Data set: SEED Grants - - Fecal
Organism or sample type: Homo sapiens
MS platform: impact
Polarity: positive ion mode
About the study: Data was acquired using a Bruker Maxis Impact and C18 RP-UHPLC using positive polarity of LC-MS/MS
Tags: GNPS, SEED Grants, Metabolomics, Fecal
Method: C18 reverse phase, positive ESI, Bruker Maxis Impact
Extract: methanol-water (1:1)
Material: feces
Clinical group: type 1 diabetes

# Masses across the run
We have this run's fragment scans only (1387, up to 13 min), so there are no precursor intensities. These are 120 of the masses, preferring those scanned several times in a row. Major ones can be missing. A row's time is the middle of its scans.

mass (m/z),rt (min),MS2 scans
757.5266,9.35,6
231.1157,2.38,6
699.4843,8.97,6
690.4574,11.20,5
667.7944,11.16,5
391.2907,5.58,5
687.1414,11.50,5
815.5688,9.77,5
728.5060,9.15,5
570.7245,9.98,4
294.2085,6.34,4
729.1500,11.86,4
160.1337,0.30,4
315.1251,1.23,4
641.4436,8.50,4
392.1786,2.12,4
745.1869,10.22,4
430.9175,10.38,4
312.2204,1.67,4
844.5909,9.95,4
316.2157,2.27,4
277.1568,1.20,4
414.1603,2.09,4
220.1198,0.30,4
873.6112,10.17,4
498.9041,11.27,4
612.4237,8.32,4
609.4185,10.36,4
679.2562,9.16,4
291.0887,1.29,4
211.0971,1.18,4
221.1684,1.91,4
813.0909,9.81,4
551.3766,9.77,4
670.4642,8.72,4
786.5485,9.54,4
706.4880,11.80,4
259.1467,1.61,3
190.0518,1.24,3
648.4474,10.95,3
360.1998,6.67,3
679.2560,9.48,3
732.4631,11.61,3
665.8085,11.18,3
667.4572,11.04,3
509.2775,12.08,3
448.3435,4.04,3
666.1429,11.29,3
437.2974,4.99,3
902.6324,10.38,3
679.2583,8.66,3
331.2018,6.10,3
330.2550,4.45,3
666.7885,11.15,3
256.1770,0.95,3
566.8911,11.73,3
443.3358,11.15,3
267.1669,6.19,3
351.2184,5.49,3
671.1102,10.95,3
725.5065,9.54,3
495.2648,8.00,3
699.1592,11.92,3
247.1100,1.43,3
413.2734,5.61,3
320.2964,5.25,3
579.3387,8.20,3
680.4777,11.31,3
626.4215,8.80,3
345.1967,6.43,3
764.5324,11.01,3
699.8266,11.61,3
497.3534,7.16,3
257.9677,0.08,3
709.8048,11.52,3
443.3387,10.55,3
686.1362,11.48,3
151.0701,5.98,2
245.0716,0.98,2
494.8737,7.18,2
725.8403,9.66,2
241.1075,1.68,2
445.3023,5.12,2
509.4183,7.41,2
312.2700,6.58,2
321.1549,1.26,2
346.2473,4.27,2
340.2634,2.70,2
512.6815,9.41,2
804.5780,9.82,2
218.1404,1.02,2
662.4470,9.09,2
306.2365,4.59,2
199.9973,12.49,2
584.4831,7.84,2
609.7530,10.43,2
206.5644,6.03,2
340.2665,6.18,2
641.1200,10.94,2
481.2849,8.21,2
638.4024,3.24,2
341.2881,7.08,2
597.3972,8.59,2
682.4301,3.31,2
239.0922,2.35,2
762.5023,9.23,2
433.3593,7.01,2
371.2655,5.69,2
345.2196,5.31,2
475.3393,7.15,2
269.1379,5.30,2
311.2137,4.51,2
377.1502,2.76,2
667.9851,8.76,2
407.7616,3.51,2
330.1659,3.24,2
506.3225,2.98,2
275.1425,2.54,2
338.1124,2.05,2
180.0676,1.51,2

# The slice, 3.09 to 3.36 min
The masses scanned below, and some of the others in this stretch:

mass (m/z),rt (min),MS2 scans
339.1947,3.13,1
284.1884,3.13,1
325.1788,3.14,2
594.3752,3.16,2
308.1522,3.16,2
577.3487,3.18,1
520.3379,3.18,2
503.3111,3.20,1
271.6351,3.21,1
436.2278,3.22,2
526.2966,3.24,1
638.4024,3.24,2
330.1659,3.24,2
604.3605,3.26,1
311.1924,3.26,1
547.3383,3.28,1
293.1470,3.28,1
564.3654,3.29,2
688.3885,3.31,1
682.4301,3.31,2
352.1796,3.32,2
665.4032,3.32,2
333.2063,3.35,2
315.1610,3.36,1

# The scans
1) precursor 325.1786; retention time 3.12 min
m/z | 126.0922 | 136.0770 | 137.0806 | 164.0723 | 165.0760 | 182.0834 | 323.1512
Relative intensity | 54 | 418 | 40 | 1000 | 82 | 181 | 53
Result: Tentative composition C16H25N2O5+. This spectrum alone may not be enough to confirm it. Confidence 0.56.
Annotated peaks: m/z 182.0834 C9H12NO3+ | m/z 164.0723 C9H10NO2+ | m/z 136.0770 C8H10NO+ | m/z 126.0922 C7H12NO+

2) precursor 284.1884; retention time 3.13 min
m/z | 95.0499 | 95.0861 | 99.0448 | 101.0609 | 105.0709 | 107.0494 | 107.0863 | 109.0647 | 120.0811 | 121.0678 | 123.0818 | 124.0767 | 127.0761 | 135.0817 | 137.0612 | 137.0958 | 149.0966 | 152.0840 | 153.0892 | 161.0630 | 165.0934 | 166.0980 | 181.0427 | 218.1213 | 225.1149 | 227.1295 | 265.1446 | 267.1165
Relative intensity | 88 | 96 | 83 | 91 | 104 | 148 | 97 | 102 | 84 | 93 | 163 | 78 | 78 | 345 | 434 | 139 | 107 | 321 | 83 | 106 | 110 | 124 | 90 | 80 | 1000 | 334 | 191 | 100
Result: Losses from the precursor: C3H9N to 225.1149. Formula candidates: C15H26NO4+, score 0.11.

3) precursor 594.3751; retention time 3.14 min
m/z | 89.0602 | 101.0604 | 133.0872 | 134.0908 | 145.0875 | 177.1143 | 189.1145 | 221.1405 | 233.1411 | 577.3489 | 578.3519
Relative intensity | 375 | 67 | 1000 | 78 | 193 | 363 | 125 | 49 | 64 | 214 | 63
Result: Ion C25H56NO14+, likely [M+NH4]+ of C25H52O14; structure open. Confidence 0.96.
Annotated peaks: m/z 577.3489 C25H53O14+ | m/z 233.1411 C11H21O5+ | m/z 221.1405 C10H21O5+ | m/z 189.1145 C9H17O4+ | m/z 177.1143 C8H17O4+ | m/z 145.0875 C7H13O3+ | m/z 133.0872 C6H13O3+ | m/z 101.0604 C5H9O2+ | m/z 89.0602 C4H9O2+
Candidates for C25H52O14 [M+NH4]+, with the chance of each: OCCOCCOCCOCCOCCOCCOCC(O)COCCOCCOCCOCCOCCO (in silico) (13%) | COC(O)COCCOCCOCCOCCOCCOCCOCCOCCOCCOCCOCCO (7%) | not listed (80%)

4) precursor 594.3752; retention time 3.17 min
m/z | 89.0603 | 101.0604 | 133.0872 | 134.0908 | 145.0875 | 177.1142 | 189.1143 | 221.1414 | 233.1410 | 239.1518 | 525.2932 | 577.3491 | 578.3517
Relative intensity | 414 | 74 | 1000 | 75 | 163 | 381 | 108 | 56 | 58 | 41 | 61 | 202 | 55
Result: Ion C25H56NO14+, likely [M+NH4]+ of C25H52O14; structure open. Confidence 0.97.
Annotated peaks: m/z 577.3491 C25H53O14+ | m/z 239.1518 C10H23O6+ | m/z 233.1410 C11H21O5+ | m/z 221.1414 C10H21O5+ | m/z 189.1143 C9H17O4+ | m/z 177.1142 C8H17O4+ | m/z 145.0875 C7H13O3+ | m/z 133.0872 C6H13O3+ | m/z 101.0604 C5H9O2+ | m/z 89.0603 C4H9O2+
Candidates for C25H52O14 [M+NH4]+, with the chance of each: OCCOCCOCCOCCOCCOCCOCC(O)COCCOCCOCCOCCOCCO (in silico) (13%) | COC(O)COCCOCCOCCOCCOCCOCCOCCOCCOCCOCCOCCO (7%) | not listed (80%)

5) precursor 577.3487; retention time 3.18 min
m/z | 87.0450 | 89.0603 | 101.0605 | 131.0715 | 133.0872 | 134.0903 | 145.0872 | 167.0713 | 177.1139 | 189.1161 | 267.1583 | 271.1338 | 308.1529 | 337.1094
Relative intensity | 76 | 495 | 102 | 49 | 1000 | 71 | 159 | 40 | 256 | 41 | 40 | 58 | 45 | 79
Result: Comes out with scan 3, and the two masses fit one molecule, C25H52O14, as [M+NH4]+ there and [M+H]+ here. So this ion is probably C25H53O14+.
Annotated peaks: m/z 271.1338 C17H19O3+ | m/z 267.1583 C15H23O4+ | m/z 177.1139 C8H17O4+ | m/z 167.0713 C9H11O3+ | m/z 145.0872 C7H13O3+ | m/z 133.0872 C6H13O3+ | m/z 131.0715 C6H11O3+ | m/z 101.0605 C5H9O2+ | m/z 89.0603 C4H9O2+ | m/z 87.0450 C4H7O2+

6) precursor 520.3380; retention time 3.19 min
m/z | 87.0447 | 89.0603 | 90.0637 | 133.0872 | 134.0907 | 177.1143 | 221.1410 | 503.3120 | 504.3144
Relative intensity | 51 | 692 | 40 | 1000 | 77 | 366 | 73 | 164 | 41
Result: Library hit: undecaethylene glycol; C22H46O12; [M+NH4]+; O(CCOCCOCCOCCO)CCOCCOCCOCCOCCOCCOCCO. Compound class: Organic oxygen compounds > Organooxygen compounds.
Annotated peaks: m/z 503.3120 C22H47O12+ | m/z 221.1410 C10H21O5+ (*CCOCCOCCOCCOCCO) | m/z 177.1143 C8H17O4+ (*CCOCCOCCOCCO) | m/z 133.0872 C6H13O3+ (*CCOCCOCCO) | m/z 89.0603 C4H9O2+ (*CCOCCO) | m/z 87.0447 C4H7O2+

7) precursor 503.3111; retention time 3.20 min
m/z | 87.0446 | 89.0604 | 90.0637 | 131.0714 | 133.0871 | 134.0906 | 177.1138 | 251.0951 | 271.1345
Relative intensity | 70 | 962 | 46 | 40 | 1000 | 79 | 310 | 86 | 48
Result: Comes out with scan 6, and the two masses fit one molecule, C22H46O12, as [M+NH4]+ there and [M+H]+ here. undecaethylene glycol, C22H46O12, [M+H]+, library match (level 2). SMILES OCCOCCOCCOCCOCCOCCOCCOCCOCCOCCOCCO. Belongs to Organic oxygen compounds > Organooxygen compounds.
Annotated peaks: m/z 177.1138 C8H17O4+ (*CCOCCOCCOCCO) | m/z 133.0871 C6H13O3+ (*CCOCCOCCO) | m/z 131.0714 C6H11O3+ | m/z 89.0604 C4H9O2+ (*CCOCCO) | m/z 87.0446 C4H7O2+

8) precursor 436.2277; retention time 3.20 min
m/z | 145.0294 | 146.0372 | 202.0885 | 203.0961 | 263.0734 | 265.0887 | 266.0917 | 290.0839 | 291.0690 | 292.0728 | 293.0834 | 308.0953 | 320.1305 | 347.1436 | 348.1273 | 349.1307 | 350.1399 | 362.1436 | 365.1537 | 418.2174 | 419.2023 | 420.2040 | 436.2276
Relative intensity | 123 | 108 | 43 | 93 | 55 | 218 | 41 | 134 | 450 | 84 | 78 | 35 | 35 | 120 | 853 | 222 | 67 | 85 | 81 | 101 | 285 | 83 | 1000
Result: Ion C25H30N3O4+, likely [M+H]+ of C25H29N3O4; structure open. Confidence 0.98.
Annotated peaks: m/z 436.2276 precursor | m/z 419.2023 C25H27N2O4+ | m/z 418.2174 C25H28N3O3+ | m/z 365.1537 C21H21N2O4+ | m/z 362.1436 C22H20NO4+ | m/z 350.1399 C21H20NO4+ | m/z 348.1273 C21H18NO4+ | m/z 347.1436 C21H19N2O3+ | m/z 320.1305 C20H18NO3+ | m/z 308.0953 C18H14NO4+ | m/z 293.0834 C18H13O4+ | m/z 291.0690 C18H11O4+ | m/z 290.0839 C18H12NO3+ | m/z 265.0887 C17H13O3+ | m/z 263.0734 C17H11O3+ | m/z 202.0885 C12H12NO2+ | m/z 145.0294 C9H5O2+
Candidates for C25H29N3O4 [M+H]+, with the chance of each: Cadabicine, O=C1C=Cc2ccc(O)c(c2)Oc2ccc(cc2)C=CC(=O)NCCCNCCCCN1 (28%) | O=C1C=Cc2ccc(cc2)Oc2cc(ccc2O)C=CC(=O)NCCCNCCCCN1 (in silico) (8%) | not listed (64%)

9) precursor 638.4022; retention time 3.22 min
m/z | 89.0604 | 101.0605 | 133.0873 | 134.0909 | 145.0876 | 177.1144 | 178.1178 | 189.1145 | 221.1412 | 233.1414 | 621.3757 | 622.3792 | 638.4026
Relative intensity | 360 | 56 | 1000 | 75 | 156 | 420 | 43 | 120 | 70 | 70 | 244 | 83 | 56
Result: Ion C27H60NO15+, likely [M+NH4]+ of C27H56O15; structure open. Confidence 0.92. Likely class: Glycerolipids.
Annotated peaks: m/z 638.4026 precursor | m/z 621.3757 C27H57O15+ | m/z 233.1414 C11H21O5+ | m/z 221.1412 C10H21O5+ | m/z 189.1145 C9H17O4+ | m/z 177.1144 C8H17O4+ | m/z 145.0876 C7H13O3+ | m/z 133.0873 C6H13O3+ | m/z 101.0605 C5H9O2+ | m/z 89.0604 C4H9O2+
Candidates for C27H56O15 [M+NH4]+, with the chance of each: OCCOCCOCCOCCOCCOCCOCCOCCOCCOCCOCCOCOCCOCCO (11%) | OCCOCCOCCOCCOCCOCCOCC(O)COCCOCCOCCOCCOCCOCCO (in silico) (10%) | not listed (79%)

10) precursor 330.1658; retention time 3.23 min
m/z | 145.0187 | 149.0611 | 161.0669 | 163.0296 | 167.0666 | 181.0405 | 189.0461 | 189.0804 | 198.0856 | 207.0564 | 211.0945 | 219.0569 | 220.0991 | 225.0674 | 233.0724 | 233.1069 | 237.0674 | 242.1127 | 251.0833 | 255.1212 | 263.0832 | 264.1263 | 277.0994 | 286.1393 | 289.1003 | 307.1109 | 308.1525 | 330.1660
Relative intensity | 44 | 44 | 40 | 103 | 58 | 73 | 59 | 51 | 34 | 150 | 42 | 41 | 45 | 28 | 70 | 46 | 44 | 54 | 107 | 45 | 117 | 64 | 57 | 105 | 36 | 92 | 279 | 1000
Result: Reads as metal adduct ion. Confidence 0.60.

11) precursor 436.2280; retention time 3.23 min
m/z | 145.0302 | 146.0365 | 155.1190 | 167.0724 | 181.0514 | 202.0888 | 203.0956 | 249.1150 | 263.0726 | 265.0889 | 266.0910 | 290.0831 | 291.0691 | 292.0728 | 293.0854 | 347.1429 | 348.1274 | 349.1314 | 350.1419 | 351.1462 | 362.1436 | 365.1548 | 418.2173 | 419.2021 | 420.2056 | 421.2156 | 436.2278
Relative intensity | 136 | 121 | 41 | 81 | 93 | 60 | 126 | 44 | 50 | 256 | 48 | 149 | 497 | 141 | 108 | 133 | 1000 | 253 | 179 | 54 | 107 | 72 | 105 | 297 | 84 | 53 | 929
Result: Ion C25H30N3O4+, likely [M+H]+ of C25H29N3O4; structure open. Confidence 0.97.
Annotated peaks: m/z 436.2278 precursor | m/z 419.2021 C25H27N2O4+ | m/z 418.2173 C25H28N3O3+ | m/z 365.1548 C21H21N2O4+ | m/z 362.1436 C22H20NO4+ | m/z 350.1419 C21H20NO4+ | m/z 348.1274 C21H18NO4+ | m/z 347.1429 C21H19N2O3+ | m/z 293.0854 C18H13O4+ | m/z 291.0691 C18H11O4+ | m/z 290.0831 C18H12NO3+ | m/z 265.0889 C17H13O3+ | m/z 263.0726 C17H11O3+ | m/z 249.1150 C14H17O4+ | m/z 202.0888 C12H12NO2+ | m/z 181.0514 C9H9O4+ | m/z 167.0724 C9H11O3+ | m/z 155.1190 C8H15N2O+ | m/z 146.0365 C7H4N3O+ | m/z 145.0302 C9H5O2+
Candidates for C25H29N3O4 [M+H]+, with the chance of each: Cadabicine, O=C1C=Cc2ccc(O)c(c2)Oc2ccc(cc2)C=CC(=O)NCCCNCCCCN1 (28%) | O=C1C=Cc2ccc(cc2)Oc2cc(ccc2O)C=CC(=O)NCCCNCCCCN1 (in silico) (8%) | not listed (64%)

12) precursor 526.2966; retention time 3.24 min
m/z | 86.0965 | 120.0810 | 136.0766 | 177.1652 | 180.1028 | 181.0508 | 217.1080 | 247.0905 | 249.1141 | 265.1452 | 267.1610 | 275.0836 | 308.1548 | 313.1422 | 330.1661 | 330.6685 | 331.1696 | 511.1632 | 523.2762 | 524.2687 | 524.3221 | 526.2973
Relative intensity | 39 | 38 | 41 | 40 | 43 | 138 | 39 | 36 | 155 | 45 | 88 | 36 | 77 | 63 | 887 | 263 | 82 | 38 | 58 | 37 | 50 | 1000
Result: Formula candidates: C34H40NO4+, score 0.14; C27H45NO7P+, score 0.08.

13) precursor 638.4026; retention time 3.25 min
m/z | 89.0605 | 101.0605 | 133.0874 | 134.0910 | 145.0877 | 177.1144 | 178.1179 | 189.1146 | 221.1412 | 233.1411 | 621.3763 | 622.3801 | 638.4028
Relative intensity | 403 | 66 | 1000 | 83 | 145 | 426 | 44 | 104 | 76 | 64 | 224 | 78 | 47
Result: Ion C27H60NO15+, likely [M+NH4]+ of C27H56O15; structure open. Confidence 0.92. Likely class: Glycerolipids.
Annotated peaks: m/z 638.4028 precursor | m/z 621.3763 C27H57O15+ | m/z 233.1411 C11H21O5+ | m/z 221.1412 C10H21O5+ | m/z 189.1146 C9H17O4+ | m/z 177.1144 C8H17O4+ | m/z 145.0877 C7H13O3+ | m/z 133.0874 C6H13O3+ | m/z 101.0605 C5H9O2+ | m/z 89.0605 C4H9O2+
Candidates for C27H56O15 [M+NH4]+, with the chance of each: OCCOCCOCCOCCOCCOCCOCCOCCOCCOCCOCCOCOCCOCCO (11%) | OCCOCCOCCOCCOCCOCCOCC(O)COCCOCCOCCOCCOCCOCCO (in silico) (10%) | not listed (79%)

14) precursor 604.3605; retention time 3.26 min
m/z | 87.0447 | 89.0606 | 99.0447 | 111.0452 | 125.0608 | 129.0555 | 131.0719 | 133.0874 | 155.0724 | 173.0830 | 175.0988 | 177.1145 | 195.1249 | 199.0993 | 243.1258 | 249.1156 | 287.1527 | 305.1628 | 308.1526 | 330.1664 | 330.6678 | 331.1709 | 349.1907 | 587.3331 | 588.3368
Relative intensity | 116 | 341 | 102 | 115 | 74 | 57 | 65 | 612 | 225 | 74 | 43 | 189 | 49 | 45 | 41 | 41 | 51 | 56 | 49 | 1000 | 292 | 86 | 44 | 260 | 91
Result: Ion C26H54NO14+, likely [M+NH4]+ of C26H50O14; structure open. This scan alone may not settle the call. Confidence 0.83.
Annotated peaks: m/z 587.3331 C26H51O14+ | m/z 308.1526 C16H22NO5+ | m/z 305.1628 C14H25O7+ | m/z 287.1527 C14H23O6+ | m/z 249.1156 C14H17O4+ | m/z 243.1258 C12H19O5+ | m/z 199.0993 C10H15O4+ | m/z 195.1249 C8H19O5+ | m/z 177.1145 C8H17O4+ | m/z 175.0988 C8H15O4+ | m/z 173.0830 C8H13O4+ | m/z 155.0724 C8H11O3+ | m/z 133.0874 C6H13O3+ | m/z 131.0719 C6H11O3+ | m/z 129.0555 C6H9O3+ | m/z 125.0608 C7H9O2+ | m/z 111.0452 C6H7O2+ | m/z 99.0447 C5H7O2+ | m/z 89.0606 C4H9O2+ | m/z 87.0447 C4H7O2+

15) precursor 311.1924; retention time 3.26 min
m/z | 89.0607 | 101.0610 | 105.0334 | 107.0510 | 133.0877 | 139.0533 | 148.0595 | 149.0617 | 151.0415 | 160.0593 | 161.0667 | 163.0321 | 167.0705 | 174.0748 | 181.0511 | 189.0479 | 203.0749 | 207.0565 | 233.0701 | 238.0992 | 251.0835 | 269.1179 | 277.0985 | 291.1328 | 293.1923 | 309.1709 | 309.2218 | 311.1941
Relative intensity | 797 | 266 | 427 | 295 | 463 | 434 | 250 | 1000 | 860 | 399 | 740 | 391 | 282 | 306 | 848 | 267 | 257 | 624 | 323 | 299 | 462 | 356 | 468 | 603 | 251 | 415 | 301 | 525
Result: Low-mass fragments fit 89.0607 C4H9O2+.

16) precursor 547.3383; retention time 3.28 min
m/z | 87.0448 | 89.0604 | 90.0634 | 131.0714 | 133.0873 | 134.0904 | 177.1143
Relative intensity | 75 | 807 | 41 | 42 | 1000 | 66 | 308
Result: [M+H]+ of C24H50O13; best candidate, uncertain: dodecaethylene glycol, OCCOCCOCCOCCOCCOCCOCCOCCOCCOCCOCCOCCO. Confidence 0.69. Likely class: Organooxygen compounds.
Annotated peaks: m/z 177.1143 C8H17O4+ | m/z 133.0873 C6H13O3+ | m/z 131.0714 C6H11O3+ | m/z 89.0604 C4H9O2+ | m/z 87.0448 C4H7O2+
Candidates for C24H50O13 [M+H]+, with the chance of each: dodecaethylene glycol, OCCOCCOCCOCCOCCOCCOCCOCCOCCOCCOCCOCCO (69%) | not listed (31%)

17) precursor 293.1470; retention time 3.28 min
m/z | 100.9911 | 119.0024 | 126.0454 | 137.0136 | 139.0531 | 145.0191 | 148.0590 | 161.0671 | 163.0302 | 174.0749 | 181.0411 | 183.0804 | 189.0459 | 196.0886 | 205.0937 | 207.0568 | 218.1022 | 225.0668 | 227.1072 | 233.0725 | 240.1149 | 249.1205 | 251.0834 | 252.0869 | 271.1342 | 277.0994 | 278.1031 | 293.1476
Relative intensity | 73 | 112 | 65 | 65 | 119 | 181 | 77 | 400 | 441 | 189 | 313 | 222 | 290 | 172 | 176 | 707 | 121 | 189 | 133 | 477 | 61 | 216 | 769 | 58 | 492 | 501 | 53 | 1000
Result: Probably not a sample metabolite as such: calcium adduct ion, CaC15H25O3+. Confidence 0.55.

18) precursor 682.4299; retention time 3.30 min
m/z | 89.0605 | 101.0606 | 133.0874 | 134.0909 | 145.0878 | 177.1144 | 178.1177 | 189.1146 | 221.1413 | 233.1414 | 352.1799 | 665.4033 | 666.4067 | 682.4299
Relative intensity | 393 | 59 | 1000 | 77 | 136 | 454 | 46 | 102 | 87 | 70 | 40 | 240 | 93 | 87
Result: Ion C29H64NO16+, likely [M+NH4]+ of C29H60O16; structure open. Confidence 0.80.
Annotated peaks: m/z 682.4299 precursor | m/z 665.4033 C29H61O16+ | m/z 352.1799 C18H26NO6+ | m/z 233.1414 C11H21O5+ | m/z 221.1413 C10H21O5+ | m/z 189.1146 C9H17O4+ | m/z 177.1144 C8H17O4+ | m/z 145.0878 C7H13O3+ | m/z 133.0874 C6H13O3+ | m/z 101.0606 C5H9O2+ | m/z 89.0605 C4H9O2+
Candidates for C29H60O16 [M+NH4]+, with the chance of each: OCCOCCOCCOCCOCCOCCOCCOCC(O)COCCOCCOCCOCCOCCOCCO (in silico) (12%) | COC(O)COCCOCCOCCOCCOCCOCCOCCOCCOCCOCCOCCOCCOCCO (5%) | OCCOCCOCCOCCOCCOCCOCC(O)CC(O)COCCOCCOCCOCCOCCOCCO (in silico) (4%) | not listed (79%)

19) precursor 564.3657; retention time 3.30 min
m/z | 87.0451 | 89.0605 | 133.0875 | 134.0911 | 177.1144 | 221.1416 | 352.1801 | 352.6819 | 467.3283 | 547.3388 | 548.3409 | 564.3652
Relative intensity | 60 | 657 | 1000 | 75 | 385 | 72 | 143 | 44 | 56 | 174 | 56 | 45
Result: Comes out with scan 16, and together they fit one molecule, C24H50O13, as [M+H]+ there and [M+NH4]+ here. dodecaethylene glycol, OCCOCCOCCOCCOCCOCCOCCOCCOCCOCCOCCOCCO; C24H50O13, [M+NH4]+. No standard was run. Confidence 0.95. Likely class: Organooxygen compounds.
Annotated peaks: m/z 564.3652 precursor | m/z 547.3388 C24H51O13+ | m/z 467.3283 C23H47O9+ | m/z 221.1416 C10H21O5+ (*CCOCCOCCOCCOCCO) | m/z 177.1144 C8H17O4+ (*CCOCCOCCOCCO) | m/z 133.0875 C6H13O3+ (*CCOCCOCCO) | m/z 89.0605 C4H9O2+ (*CCOCCO) | m/z 87.0451 C4H7O2+
Candidates for C24H50O13 [M+NH4]+, with the chance of each: dodecaethylene glycol, OCCOCCOCCOCCOCCOCCOCCOCCOCCOCCOCCOCCO (95%) | not listed (5%)

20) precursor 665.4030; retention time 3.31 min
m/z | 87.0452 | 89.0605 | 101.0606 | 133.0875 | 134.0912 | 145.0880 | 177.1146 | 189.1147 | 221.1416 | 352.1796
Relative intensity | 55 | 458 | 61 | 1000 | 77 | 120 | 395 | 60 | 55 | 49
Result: Elutes with scan 18, and together they fit one molecule, C29H60O16, as [M+NH4]+ there and [M+H]+ here. So this ion is probably C29H61O16+.
Annotated peaks: m/z 221.1416 C10H21O5+ | m/z 189.1147 C9H17O4+ | m/z 177.1146 C8H17O4+ | m/z 145.0880 C7H13O3+ | m/z 133.0875 C6H13O3+ | m/z 101.0606 C5H9O2+ | m/z 89.0605 C4H9O2+ | m/z 87.0452 C4H7O2+

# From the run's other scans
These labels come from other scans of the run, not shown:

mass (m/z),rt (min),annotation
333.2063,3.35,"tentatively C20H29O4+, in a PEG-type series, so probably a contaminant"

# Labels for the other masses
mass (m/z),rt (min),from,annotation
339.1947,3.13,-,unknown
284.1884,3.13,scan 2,unknown
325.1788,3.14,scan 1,tentatively C16H25N2O5+
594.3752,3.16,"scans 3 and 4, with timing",probably [M+NH4]+ of the molecule that gives 577.3487 (C25H52O14)
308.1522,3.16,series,"likely an ethoxylated polymer, one of a series 44.026 Da apart in neutral mass"
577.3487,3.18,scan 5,probably C25H52O14 [M+H]+
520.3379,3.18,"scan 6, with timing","probably [M+NH4]+ of the molecule that gives 503.3111 (putatively undecaethylene glycol), usually a lab contaminant"
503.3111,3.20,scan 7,"putatively undecaethylene glycol, C22H46O12 [M+H]+, usually a lab contaminant"
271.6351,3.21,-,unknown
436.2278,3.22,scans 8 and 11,probably C25H29N3O4 [M+H]+
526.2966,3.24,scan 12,unknown
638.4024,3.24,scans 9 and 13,"probably C27H56O15 [M+NH4]+, in a PEG-type series, so probably a contaminant"
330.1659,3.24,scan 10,"probably a metal adduct ion, in a PEG-type series, so probably a contaminant"
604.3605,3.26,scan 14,probably C26H50O14 [M+NH4]+
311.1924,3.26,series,"likely an ethoxylated polymer, one of a series 44.026 Da apart in neutral mass"
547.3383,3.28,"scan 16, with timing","probably [M+H]+ of the molecule that gives 564.3654 (dodecaethylene glycol), usually a lab contaminant"
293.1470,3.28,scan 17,probably a calcium adduct ion
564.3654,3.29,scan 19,"dodecaethylene glycol, C24H50O13 [M+NH4]+, usually a lab contaminant"
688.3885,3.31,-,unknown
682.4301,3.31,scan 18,"probably C29H60O16 [M+NH4]+, in a PEG-type series, so probably a contaminant"
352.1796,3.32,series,"likely an ethoxylated polymer, one of a series 44.026 Da apart in neutral mass"
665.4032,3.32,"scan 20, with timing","probably [M+H]+ of the molecule that gives 682.4301 (C29H60O16), in a PEG-type series, so probably a contaminant"
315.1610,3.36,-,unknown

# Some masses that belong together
- At 3.18 min, 2 masses probably come from one molecule, C25H52O14: 577.3487 [M+H]+ and 594.3752 [M+NH4]+.
- At 3.20 min, 2 masses probably come from one molecule, putatively undecaethylene glycol (C22H46O12), usually a lab contaminant: 503.3111 [M+H]+ and 520.3379 [M+NH4]+.
- At 3.29 min, 2 masses probably come from one molecule, dodecaethylene glycol (C24H50O13), usually a lab contaminant: 564.3654 [M+NH4]+ and 547.3383 [M+H]+.
- At 3.31 min, 2 masses probably come from one molecule, C29H60O16, in a PEG-type series, so probably a contaminant: 682.4301 [M+NH4]+ and 665.4032 [M+H]+.